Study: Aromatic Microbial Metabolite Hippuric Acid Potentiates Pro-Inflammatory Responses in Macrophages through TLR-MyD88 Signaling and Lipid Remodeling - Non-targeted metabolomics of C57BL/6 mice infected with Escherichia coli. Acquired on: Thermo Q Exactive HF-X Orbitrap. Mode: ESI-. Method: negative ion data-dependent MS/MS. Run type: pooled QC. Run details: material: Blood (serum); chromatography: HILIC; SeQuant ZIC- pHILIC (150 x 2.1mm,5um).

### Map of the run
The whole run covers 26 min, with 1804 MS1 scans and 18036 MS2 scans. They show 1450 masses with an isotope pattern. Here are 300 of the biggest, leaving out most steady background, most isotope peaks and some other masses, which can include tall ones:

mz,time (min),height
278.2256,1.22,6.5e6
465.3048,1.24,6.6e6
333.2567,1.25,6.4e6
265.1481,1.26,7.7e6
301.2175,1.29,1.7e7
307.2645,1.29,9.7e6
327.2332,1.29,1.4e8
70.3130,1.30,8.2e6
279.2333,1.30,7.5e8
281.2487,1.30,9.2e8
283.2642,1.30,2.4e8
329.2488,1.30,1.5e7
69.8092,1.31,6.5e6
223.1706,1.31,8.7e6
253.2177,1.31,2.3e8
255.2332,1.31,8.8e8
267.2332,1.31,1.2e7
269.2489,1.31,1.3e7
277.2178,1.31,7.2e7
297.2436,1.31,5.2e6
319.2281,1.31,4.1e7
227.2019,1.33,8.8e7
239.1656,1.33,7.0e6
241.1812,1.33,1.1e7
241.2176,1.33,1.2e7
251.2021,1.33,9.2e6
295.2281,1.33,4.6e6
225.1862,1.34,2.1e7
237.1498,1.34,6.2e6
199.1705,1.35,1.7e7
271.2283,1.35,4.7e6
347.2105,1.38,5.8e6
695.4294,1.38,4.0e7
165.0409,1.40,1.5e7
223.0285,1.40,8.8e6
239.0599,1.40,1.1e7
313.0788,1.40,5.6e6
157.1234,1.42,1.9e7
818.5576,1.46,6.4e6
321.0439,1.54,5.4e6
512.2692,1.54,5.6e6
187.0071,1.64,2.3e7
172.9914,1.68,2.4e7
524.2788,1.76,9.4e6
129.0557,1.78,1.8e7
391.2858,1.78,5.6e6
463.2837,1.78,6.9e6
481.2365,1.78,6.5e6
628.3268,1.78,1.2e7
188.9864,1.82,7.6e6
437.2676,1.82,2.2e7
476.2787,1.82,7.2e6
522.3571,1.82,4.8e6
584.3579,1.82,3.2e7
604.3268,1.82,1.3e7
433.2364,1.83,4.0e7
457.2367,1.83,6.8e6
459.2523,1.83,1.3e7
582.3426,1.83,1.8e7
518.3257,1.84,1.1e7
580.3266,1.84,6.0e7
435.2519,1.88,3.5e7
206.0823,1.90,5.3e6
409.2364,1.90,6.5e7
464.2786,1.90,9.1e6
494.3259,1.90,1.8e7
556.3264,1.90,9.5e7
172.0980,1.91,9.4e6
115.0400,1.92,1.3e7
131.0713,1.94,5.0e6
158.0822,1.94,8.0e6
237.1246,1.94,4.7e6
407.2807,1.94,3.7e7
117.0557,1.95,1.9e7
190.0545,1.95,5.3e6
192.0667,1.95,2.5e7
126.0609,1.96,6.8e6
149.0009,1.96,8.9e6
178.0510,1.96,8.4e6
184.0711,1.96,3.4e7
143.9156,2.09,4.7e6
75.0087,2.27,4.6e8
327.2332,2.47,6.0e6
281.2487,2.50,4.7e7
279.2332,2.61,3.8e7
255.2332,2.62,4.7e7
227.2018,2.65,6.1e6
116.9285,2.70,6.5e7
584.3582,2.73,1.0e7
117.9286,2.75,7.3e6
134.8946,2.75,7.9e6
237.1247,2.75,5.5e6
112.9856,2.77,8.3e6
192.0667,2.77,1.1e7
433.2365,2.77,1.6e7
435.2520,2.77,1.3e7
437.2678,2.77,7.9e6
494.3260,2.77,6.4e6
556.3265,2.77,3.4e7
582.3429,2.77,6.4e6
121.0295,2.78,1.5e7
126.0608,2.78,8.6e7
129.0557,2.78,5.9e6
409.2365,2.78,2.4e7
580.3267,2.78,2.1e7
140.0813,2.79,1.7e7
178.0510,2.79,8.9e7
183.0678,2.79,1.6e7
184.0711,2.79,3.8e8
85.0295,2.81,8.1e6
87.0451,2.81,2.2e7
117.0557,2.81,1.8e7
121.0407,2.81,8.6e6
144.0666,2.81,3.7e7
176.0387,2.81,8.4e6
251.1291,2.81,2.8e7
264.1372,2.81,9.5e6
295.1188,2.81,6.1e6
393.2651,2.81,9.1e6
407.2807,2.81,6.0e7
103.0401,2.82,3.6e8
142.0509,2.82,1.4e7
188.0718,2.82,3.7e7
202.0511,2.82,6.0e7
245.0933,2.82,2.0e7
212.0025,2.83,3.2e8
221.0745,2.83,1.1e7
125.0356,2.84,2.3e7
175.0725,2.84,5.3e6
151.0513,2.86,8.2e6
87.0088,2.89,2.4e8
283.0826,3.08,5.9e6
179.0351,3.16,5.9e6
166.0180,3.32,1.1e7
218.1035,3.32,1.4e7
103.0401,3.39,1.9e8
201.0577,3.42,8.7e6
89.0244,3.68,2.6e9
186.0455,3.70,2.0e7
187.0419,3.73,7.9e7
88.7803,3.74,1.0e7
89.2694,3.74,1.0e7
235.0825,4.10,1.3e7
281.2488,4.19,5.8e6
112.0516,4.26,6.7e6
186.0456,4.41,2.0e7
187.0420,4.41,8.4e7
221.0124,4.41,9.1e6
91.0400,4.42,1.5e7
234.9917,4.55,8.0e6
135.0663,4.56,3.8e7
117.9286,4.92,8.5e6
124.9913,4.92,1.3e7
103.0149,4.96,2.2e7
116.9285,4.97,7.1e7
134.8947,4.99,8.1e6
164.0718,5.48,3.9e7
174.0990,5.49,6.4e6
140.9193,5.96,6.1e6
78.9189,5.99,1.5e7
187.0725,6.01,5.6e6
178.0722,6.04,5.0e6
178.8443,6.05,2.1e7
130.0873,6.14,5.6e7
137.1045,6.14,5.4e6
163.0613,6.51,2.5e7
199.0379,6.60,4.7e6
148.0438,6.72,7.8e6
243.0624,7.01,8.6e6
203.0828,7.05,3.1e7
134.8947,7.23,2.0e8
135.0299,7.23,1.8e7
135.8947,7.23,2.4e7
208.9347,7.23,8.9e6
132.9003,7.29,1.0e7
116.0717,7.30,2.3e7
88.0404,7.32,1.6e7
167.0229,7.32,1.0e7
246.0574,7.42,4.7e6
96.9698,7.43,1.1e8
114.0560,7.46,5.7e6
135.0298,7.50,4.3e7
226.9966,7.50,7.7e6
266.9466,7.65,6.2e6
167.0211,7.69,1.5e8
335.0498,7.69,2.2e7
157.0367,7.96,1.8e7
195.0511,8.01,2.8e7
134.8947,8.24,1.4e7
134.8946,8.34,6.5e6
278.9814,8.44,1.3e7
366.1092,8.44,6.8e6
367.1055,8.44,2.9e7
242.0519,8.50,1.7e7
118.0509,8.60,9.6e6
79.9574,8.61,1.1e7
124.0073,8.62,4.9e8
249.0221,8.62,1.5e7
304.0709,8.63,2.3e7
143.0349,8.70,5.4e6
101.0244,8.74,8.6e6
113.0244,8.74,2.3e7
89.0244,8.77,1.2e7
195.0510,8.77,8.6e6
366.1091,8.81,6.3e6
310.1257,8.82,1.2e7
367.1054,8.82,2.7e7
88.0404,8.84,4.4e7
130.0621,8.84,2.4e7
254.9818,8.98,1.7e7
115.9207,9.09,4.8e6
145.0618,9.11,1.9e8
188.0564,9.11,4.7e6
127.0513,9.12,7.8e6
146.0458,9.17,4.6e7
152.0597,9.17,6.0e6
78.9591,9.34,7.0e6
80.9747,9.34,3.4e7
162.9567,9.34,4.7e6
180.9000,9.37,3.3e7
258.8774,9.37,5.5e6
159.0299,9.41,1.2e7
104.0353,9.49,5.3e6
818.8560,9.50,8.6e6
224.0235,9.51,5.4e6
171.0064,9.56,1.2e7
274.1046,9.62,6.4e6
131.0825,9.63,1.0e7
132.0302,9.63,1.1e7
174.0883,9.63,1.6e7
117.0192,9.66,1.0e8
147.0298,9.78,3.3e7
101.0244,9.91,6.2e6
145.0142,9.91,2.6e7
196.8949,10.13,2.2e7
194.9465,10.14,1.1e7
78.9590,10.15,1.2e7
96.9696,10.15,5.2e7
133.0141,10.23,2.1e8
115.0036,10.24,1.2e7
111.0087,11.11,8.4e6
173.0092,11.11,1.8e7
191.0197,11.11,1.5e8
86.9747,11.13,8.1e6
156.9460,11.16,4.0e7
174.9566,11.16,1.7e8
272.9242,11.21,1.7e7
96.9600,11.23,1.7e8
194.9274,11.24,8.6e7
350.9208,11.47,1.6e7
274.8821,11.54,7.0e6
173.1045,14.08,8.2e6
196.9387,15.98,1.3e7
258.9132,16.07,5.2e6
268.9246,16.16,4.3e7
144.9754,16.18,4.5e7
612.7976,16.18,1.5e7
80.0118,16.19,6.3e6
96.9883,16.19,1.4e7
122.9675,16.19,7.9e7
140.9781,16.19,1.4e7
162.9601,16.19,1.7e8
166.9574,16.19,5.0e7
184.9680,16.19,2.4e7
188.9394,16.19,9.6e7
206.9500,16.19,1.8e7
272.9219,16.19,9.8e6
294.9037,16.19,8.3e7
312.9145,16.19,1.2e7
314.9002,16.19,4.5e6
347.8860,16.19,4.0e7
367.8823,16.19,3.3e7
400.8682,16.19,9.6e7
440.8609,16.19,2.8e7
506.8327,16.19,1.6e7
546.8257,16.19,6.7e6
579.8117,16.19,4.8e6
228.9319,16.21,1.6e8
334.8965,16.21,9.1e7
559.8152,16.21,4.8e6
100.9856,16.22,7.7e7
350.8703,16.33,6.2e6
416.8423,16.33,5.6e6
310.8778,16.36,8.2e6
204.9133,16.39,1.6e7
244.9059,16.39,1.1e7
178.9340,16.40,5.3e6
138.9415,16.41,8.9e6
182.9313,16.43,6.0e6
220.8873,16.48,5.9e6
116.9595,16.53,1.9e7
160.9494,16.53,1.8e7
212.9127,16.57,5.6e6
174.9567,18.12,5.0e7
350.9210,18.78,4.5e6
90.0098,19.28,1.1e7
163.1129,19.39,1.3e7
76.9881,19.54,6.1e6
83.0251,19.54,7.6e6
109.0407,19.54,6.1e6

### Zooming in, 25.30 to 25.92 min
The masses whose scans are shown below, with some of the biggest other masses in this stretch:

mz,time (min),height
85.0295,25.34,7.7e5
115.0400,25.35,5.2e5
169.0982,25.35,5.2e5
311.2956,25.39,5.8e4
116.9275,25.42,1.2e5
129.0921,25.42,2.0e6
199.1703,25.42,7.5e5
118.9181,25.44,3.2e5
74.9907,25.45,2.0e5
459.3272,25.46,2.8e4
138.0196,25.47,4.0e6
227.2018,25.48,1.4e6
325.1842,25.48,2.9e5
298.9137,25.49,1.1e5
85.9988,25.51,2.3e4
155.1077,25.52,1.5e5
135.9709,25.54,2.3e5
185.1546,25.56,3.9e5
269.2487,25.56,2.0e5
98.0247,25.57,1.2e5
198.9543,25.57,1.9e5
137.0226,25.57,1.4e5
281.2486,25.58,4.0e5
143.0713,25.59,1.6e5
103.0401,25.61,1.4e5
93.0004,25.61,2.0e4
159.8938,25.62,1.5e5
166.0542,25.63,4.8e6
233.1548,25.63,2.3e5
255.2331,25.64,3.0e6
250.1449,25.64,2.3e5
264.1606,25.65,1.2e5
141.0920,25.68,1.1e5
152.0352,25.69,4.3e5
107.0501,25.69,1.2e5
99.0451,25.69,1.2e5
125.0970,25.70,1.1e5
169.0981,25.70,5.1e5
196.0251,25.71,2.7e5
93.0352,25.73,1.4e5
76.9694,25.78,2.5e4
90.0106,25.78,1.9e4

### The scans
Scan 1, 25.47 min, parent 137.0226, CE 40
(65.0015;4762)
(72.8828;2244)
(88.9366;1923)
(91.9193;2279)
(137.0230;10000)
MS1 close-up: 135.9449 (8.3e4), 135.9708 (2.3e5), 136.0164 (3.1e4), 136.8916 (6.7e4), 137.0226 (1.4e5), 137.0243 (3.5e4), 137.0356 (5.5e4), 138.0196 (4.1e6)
Likely inorganic or metal-containing ion. The spectrum may be mixed.

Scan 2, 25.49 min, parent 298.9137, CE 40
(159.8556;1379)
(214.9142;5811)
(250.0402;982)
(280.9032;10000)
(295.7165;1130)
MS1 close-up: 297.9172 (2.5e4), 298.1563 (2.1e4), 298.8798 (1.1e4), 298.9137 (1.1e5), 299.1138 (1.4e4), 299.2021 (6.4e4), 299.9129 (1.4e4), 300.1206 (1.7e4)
Likely inorganic or metal-containing ion.

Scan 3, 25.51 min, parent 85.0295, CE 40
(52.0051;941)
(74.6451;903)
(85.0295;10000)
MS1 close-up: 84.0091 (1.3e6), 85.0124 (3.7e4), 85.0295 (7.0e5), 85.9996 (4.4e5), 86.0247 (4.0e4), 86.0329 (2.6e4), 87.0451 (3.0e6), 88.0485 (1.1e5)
Composition C4H5O2-; not identified further. A better scan would help confirm this.

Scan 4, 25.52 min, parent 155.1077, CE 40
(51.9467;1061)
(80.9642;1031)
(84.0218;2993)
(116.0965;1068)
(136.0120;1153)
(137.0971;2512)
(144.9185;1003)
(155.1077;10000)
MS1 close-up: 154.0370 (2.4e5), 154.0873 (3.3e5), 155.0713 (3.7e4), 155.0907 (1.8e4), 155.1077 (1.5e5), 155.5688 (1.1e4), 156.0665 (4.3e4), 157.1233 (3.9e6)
Likely formula C9H16O2 ([M-H]-, ion C9H15O2-).
Candidates for C9H16O2 [M-H]-, with the chance of each: 4-Hydroxynonenal, CCCCCC(O)C=CC=O 0.34; none of these 0.66
Peak assignments: m/z 155.1077 C9H15O2- (precursor); m/z 137.0971 C9H13O-

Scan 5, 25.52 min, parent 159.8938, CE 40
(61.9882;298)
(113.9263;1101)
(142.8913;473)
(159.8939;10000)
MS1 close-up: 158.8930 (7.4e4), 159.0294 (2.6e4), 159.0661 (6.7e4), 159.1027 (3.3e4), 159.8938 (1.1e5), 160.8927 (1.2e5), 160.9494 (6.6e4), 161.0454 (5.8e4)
Likely inorganic or metal-containing ion.

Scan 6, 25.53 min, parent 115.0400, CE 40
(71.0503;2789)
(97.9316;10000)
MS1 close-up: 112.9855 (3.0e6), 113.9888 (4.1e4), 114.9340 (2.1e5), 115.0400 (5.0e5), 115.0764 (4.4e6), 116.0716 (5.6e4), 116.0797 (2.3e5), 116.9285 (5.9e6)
Likely formula C5H8O3 ([M-H]-, ion C5H7O3-). The spectrum may be mixed.

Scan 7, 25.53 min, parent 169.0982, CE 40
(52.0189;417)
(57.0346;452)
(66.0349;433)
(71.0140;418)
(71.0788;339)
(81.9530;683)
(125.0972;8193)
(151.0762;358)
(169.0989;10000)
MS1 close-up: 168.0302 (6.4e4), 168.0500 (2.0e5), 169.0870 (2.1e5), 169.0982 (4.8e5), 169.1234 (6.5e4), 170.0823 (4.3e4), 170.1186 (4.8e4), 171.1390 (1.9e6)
Composition C8H13N2O2-; not identified further.

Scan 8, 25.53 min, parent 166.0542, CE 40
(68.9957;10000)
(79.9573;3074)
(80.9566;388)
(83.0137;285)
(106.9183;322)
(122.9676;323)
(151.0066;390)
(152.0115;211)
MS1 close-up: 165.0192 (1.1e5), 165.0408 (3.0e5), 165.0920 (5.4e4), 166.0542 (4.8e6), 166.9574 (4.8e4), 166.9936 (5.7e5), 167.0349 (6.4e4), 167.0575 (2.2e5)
Tentative composition C5H12NO3S-. A better scan would help confirm this. Much of the strong signal is not assigned to this ion.

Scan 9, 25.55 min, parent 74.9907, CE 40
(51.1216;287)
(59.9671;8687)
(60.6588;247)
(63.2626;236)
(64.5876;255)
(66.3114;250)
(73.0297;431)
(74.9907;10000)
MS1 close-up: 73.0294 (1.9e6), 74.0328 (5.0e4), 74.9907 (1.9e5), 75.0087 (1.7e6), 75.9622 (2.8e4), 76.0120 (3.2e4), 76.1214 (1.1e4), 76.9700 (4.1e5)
Likely formula C2H4OS ([M-H]-, ion C2H3OS-). The spectrum may be mixed.
Candidates for C2H4OS [M-H]-, with the chance of each: Thioacetic acid, CC(=O)S 0.49; none of these 0.51

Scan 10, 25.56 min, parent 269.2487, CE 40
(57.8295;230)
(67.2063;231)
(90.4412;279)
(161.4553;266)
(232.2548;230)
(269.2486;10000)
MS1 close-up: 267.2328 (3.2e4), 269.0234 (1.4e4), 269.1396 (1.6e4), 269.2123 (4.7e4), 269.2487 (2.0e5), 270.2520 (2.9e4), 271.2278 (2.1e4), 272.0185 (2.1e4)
Tentative composition C17H33O2-. A better scan would help confirm this.

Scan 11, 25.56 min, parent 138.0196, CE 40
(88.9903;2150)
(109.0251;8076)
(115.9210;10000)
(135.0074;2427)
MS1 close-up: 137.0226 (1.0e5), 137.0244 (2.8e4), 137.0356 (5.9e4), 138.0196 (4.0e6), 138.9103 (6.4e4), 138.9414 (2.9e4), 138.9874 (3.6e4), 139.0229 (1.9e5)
Tentative composition C6H4NO3-. Much of the strong signal is not assigned to this ion.

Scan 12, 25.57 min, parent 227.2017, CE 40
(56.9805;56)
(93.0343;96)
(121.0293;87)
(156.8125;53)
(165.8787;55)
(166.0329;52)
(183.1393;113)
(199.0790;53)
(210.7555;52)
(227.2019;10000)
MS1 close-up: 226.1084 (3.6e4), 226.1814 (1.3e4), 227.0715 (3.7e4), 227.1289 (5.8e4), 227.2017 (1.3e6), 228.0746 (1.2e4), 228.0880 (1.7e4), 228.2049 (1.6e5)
Tentative composition C14H27O2-. A better scan would help confirm this.

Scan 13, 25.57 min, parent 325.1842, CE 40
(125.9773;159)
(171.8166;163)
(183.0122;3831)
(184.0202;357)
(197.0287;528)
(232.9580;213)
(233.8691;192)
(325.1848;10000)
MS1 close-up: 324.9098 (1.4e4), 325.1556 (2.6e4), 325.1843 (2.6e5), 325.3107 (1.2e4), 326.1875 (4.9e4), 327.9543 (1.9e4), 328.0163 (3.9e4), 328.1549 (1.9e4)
Tentatively 4-dodecan-6-ylbenzenesulfonic acid, CCCCCCC(CCCCC)c1ccc(S(=O)(=O)O)cc1 or a related isomer (C18H30O3S, [M-H]-). Likely class: Benzene and substituted derivatives.
Peak assignments: m/z 325.1848 C18H29O3S- (precursor); m/z 197.0287 C9H9O3S-; m/z 183.0122 C8H7O3S-

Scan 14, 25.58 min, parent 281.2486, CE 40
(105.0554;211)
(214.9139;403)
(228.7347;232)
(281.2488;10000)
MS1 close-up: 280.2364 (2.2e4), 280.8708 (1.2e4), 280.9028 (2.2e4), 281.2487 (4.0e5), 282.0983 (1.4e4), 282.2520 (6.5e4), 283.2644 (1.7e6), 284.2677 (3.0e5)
Tentative composition C18H33O2-.

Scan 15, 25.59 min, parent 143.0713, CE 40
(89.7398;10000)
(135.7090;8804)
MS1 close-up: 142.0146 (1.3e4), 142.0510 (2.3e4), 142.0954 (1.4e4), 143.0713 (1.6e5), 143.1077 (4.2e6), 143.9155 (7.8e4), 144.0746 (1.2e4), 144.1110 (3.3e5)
Tentative composition C7H11O3-. A better scan would help confirm this. The spectrum may be mixed.

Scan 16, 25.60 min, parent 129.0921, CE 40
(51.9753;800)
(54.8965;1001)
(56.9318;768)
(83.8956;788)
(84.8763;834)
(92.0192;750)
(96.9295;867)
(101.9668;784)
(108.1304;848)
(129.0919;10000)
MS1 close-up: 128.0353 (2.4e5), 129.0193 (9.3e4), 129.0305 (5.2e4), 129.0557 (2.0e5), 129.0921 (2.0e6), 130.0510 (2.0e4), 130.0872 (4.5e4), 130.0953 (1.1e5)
Tentative composition C7H13O2-.

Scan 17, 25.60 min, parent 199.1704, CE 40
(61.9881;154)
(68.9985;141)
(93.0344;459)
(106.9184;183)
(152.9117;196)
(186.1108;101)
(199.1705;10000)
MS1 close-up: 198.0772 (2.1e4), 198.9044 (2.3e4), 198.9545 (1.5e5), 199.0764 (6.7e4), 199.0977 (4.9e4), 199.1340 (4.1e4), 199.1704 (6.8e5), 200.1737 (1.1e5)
Composition C12H23O2-; not identified further.

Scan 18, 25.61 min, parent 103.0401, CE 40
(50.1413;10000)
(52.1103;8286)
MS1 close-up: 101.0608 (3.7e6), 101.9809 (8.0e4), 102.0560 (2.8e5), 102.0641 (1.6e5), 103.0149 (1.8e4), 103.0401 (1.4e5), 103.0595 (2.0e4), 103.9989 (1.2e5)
Tentative composition C4H7O3-. Another ion of the same compound would help confirm this. Much of the strong signal is not assigned to this ion.

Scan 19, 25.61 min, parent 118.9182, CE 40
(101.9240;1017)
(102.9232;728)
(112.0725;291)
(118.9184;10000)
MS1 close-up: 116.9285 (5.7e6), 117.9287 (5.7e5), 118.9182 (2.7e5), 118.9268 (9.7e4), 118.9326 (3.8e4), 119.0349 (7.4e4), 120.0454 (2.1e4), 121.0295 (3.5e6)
Likely inorganic or metal-containing ion. A better scan would help confirm this.

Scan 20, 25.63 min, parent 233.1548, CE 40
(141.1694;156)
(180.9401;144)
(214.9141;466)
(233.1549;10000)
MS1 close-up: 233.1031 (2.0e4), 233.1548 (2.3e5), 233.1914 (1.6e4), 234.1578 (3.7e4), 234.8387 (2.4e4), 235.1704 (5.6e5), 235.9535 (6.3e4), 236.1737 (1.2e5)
Composition C15H21O2-; not identified further.

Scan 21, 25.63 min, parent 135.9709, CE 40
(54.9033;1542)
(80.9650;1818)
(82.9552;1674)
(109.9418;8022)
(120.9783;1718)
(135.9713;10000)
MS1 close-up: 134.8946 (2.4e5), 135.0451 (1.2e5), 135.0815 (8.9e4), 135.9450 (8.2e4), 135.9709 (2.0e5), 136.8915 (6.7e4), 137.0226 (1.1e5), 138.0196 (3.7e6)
Likely inorganic or metal-containing ion.

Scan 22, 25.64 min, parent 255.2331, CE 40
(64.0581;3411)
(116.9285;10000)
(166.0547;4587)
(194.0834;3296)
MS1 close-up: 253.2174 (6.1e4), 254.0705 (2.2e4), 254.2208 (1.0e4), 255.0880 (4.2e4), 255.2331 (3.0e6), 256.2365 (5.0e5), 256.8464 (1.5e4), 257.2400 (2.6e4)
Tentative composition C16H31O2-. Much of the strong signal is not assigned to this ion.

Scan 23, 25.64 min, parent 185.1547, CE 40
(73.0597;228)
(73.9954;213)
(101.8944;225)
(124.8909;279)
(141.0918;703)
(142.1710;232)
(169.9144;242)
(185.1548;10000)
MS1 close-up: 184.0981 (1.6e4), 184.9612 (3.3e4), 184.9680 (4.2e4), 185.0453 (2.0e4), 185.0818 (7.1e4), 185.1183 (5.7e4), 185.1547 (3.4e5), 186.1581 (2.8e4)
Composition C11H21O2-; not identified further.

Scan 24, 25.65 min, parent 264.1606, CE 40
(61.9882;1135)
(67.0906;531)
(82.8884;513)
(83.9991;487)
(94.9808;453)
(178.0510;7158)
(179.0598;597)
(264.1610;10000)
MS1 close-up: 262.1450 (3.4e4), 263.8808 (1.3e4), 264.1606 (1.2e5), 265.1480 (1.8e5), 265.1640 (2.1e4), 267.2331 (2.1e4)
Tentative composition C15H22NO3-.
Peak assignments: m/z 264.1610 C15H22NO3- (precursor); m/z 178.0510 C9H8NO3-

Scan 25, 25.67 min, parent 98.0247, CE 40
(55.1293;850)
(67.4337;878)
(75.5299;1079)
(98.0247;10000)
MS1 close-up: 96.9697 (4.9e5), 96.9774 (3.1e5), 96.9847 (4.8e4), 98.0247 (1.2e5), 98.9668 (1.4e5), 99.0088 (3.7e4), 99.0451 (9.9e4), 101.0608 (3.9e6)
Tentative composition C4H4NO2-. May be an in-source fragment.

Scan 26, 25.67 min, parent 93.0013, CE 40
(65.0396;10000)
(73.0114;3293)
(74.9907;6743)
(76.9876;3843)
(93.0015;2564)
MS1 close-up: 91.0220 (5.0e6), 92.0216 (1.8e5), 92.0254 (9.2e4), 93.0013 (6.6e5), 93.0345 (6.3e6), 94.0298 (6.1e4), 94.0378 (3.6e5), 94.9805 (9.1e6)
Tentative composition C2H5O2S-. Another ion of the same compound would help confirm this. The spectrum may be mixed.

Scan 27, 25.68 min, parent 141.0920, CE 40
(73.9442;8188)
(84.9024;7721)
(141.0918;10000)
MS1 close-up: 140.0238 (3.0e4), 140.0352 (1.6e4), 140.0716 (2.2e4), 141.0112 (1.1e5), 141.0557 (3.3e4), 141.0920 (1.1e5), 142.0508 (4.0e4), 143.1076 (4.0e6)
Tentative composition C8H13O2-. May be an in-source fragment. The spectrum may be mixed.

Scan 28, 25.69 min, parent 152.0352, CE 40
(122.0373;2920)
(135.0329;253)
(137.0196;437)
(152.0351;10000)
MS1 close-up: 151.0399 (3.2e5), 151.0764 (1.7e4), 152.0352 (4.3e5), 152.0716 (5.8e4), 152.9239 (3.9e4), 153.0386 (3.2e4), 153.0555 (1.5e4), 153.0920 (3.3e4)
Likely formula C7H7NO3 ([M-H]-, ion C7H6NO3-).

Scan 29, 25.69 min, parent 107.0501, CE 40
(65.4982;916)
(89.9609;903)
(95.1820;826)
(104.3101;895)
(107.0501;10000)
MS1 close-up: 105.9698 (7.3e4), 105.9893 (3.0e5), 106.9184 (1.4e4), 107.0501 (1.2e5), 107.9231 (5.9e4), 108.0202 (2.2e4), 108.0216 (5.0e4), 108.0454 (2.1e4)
Tentative composition C7H7O-. May be an in-source fragment.

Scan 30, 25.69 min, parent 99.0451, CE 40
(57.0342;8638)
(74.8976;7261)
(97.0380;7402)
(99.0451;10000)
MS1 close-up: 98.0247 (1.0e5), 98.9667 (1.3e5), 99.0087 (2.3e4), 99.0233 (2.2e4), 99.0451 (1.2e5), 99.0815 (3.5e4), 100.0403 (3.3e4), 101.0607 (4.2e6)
Likely formula C5H8O2 ([M-H]-, ion C5H7O2-). The spectrum may be mixed.

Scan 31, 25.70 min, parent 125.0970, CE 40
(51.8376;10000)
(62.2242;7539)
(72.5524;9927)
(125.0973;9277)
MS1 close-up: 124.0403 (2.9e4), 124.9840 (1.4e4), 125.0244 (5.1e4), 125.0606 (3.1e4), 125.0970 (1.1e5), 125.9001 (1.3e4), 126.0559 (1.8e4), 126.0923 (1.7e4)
Composition C8H13O-; not identified further. May be an in-source fragment. Much of the strong signal is not assigned to this ion. The spectrum may be mixed.

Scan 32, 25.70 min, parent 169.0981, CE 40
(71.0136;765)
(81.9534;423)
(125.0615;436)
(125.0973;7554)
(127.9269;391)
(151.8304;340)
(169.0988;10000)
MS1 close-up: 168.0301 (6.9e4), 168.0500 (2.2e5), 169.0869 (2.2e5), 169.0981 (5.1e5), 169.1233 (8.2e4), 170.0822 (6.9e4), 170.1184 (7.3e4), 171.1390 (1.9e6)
Composition C8H13N2O2-; not identified further.

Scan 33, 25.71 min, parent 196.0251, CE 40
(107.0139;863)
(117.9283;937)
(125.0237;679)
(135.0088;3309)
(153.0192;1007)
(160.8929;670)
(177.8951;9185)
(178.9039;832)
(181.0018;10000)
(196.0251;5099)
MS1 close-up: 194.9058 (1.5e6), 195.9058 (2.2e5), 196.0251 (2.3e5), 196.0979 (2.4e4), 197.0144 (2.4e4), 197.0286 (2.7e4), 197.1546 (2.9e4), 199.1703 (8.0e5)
Likely formula C8H7NO5 ([M-H]-, ion C8H6NO5-). Likely class: Benzene and substituted derivatives.
Candidates for C8H7NO5 [M-H]-, with the chance of each: 5-Nitrovanillin, COc1cc(C=O)cc([N+](=O)[O-])c1O 0.60; (4-hydroxy-3-methoxyphenyl)-nitromethanone, COc1cc(C(=O)[N+](=O)[O-])ccc1O 0.03; none of these 0.37
Peak assignments: m/z 196.0251 C8H6NO5- (precursor); m/z 153.0192 C7H5O4-; m/z 125.0237 C6H5O3-

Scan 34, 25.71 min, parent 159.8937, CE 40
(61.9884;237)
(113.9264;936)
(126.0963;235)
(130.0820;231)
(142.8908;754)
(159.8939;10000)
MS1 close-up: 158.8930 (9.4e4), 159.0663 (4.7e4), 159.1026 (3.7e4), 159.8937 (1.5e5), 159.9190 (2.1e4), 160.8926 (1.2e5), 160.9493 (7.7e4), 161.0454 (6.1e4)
Likely inorganic or metal-containing ion. A better scan would help confirm this.

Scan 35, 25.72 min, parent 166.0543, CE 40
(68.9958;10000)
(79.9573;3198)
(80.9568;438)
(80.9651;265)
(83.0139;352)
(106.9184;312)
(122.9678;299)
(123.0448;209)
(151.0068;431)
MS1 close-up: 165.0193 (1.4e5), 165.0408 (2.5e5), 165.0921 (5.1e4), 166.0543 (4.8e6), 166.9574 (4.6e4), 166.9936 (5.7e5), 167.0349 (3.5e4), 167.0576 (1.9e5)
Tentative composition C5H12NO3S-. A better scan would help confirm this. Much of the strong signal is not assigned to this ion.

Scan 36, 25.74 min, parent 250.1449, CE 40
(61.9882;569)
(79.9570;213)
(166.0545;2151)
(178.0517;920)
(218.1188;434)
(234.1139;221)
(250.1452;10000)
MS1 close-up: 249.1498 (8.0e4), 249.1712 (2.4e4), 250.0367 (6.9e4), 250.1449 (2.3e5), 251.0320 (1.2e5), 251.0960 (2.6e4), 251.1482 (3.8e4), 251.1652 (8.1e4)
Tentative composition C14H20NO3-.

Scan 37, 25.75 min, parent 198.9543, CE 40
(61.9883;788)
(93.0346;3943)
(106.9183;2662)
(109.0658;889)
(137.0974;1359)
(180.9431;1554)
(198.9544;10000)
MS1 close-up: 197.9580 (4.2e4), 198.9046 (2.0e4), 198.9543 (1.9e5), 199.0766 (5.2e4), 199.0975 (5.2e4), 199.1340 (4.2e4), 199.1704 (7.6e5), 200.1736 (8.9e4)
Losses from the precursor: H2O to 180.9431. Formula: undetermined. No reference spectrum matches. The spectrum may be mixed.

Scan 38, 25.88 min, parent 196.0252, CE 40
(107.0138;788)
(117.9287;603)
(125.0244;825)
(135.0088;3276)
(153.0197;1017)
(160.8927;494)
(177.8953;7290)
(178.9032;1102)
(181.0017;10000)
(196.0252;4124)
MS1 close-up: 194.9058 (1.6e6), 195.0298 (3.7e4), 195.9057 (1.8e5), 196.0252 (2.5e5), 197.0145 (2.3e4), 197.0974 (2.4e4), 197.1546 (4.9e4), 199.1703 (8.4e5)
Likely formula C8H7NO5 ([M-H]-, ion C8H6NO5-). Likely class: Benzene and substituted derivatives.
Candidates for C8H7NO5 [M-H]-, with the chance of each: 5-Nitrovanillin, COc1cc(C=O)cc([N+](=O)[O-])c1O 0.60; (4-hydroxy-3-methoxyphenyl)-nitromethanone, COc1cc(C(=O)[N+](=O)[O-])ccc1O 0.03; none of these 0.37
Peak assignments: m/z 196.0252 C8H6NO5- (precursor); m/z 153.0197 C7H5O4-; m/z 125.0244 C6H5O3-

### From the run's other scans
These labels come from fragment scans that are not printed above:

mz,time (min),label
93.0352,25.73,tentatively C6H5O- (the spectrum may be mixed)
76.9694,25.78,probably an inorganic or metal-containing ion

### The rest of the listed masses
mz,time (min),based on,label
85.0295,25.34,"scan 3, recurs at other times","probably C4H5O2- (perhaps background, or a peak's tail)"
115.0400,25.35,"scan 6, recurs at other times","probably C5H8O3 [M-H]- (the spectrum may be mixed) (perhaps background, or a peak's tail)"
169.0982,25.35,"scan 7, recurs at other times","probably C8H13N2O2- (perhaps background, or a peak's tail)"
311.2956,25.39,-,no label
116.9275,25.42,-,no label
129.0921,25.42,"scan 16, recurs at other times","tentatively C7H13O2- (perhaps background, or a peak's tail)"
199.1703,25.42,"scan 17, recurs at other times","probably C12H23O2- (perhaps background, or a peak's tail)"
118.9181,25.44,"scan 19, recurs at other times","probably an inorganic or metal-containing ion (perhaps background, or a peak's tail)"
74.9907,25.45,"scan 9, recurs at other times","probably C2H4OS [M-H]- (the spectrum may be mixed) (perhaps background, or a peak's tail)"
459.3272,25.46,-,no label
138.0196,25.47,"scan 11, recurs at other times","tentatively C6H4NO3- (the spectrum may be mixed) (perhaps background, or a peak's tail)"
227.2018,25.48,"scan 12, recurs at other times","tentatively C14H27O2- (perhaps background, or a peak's tail)"
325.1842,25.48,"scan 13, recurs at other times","tentatively 4-dodecan-6-ylbenzenesulfonic acid or an isomer, C18H30O3S [M-H]-, usually a lab contaminant (perhaps background, or a peak's tail)"
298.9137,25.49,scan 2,probably an inorganic or metal-containing ion
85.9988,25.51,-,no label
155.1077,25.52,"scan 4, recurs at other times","probably C9H16O2 [M-H]- (perhaps background, or a peak's tail)"
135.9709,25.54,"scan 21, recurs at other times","probably an inorganic or metal-containing ion (perhaps background, or a peak's tail)"
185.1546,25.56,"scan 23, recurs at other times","probably C11H21O2- (perhaps background, or a peak's tail)"
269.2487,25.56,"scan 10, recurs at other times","tentatively C17H33O2- (perhaps background, or a peak's tail)"
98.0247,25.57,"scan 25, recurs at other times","tentatively C4H4NO2- (perhaps background, or a peak's tail)"
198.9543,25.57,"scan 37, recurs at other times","no label (perhaps background, or a peak's tail)"
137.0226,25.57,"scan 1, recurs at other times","probably an inorganic or metal-containing ion (perhaps background, or a peak's tail)"
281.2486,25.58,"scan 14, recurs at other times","tentatively C18H33O2- (perhaps background, or a peak's tail)"
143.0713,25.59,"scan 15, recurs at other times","tentatively C7H11O3- (the spectrum may be mixed) (perhaps background, or a peak's tail)"
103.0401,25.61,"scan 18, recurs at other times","tentatively C4H7O3- (the spectrum may be mixed) (perhaps background, or a peak's tail)"
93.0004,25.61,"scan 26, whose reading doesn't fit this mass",no label
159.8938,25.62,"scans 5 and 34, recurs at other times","probably an inorganic or metal-containing ion (perhaps background, or a peak's tail)"
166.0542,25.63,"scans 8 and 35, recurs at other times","tentatively C5H12NO3S- (the spectrum may be mixed) (perhaps background, or a peak's tail)"
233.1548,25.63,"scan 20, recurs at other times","probably C15H21O2- (perhaps background, or a peak's tail)"
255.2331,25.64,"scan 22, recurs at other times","tentatively C16H31O2- (the spectrum may be mixed) (perhaps background, or a peak's tail)"
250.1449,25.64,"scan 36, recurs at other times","tentatively C14H20NO3- (perhaps background, or a peak's tail)"
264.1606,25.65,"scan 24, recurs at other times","tentatively C15H22NO3- (perhaps background, or a peak's tail)"
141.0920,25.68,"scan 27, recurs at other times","tentatively C8H13O2- (the spectrum may be mixed) (perhaps background, or a peak's tail)"
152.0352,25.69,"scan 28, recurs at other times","probably C7H7NO3 [M-H]- (perhaps background, or a peak's tail)"
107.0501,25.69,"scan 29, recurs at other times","tentatively C7H7O- (perhaps background, or a peak's tail)"
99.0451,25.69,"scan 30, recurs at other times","probably C5H8O2 [M-H]- (the spectrum may be mixed) (perhaps background, or a peak's tail)"
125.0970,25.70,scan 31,probably C8H13O- (the spectrum may be mixed)
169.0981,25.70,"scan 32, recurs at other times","probably C8H13N2O2- (perhaps background, or a peak's tail)"
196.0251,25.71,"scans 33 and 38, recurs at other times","probably C8H7NO5 [M-H]- (perhaps background, or a peak's tail)"
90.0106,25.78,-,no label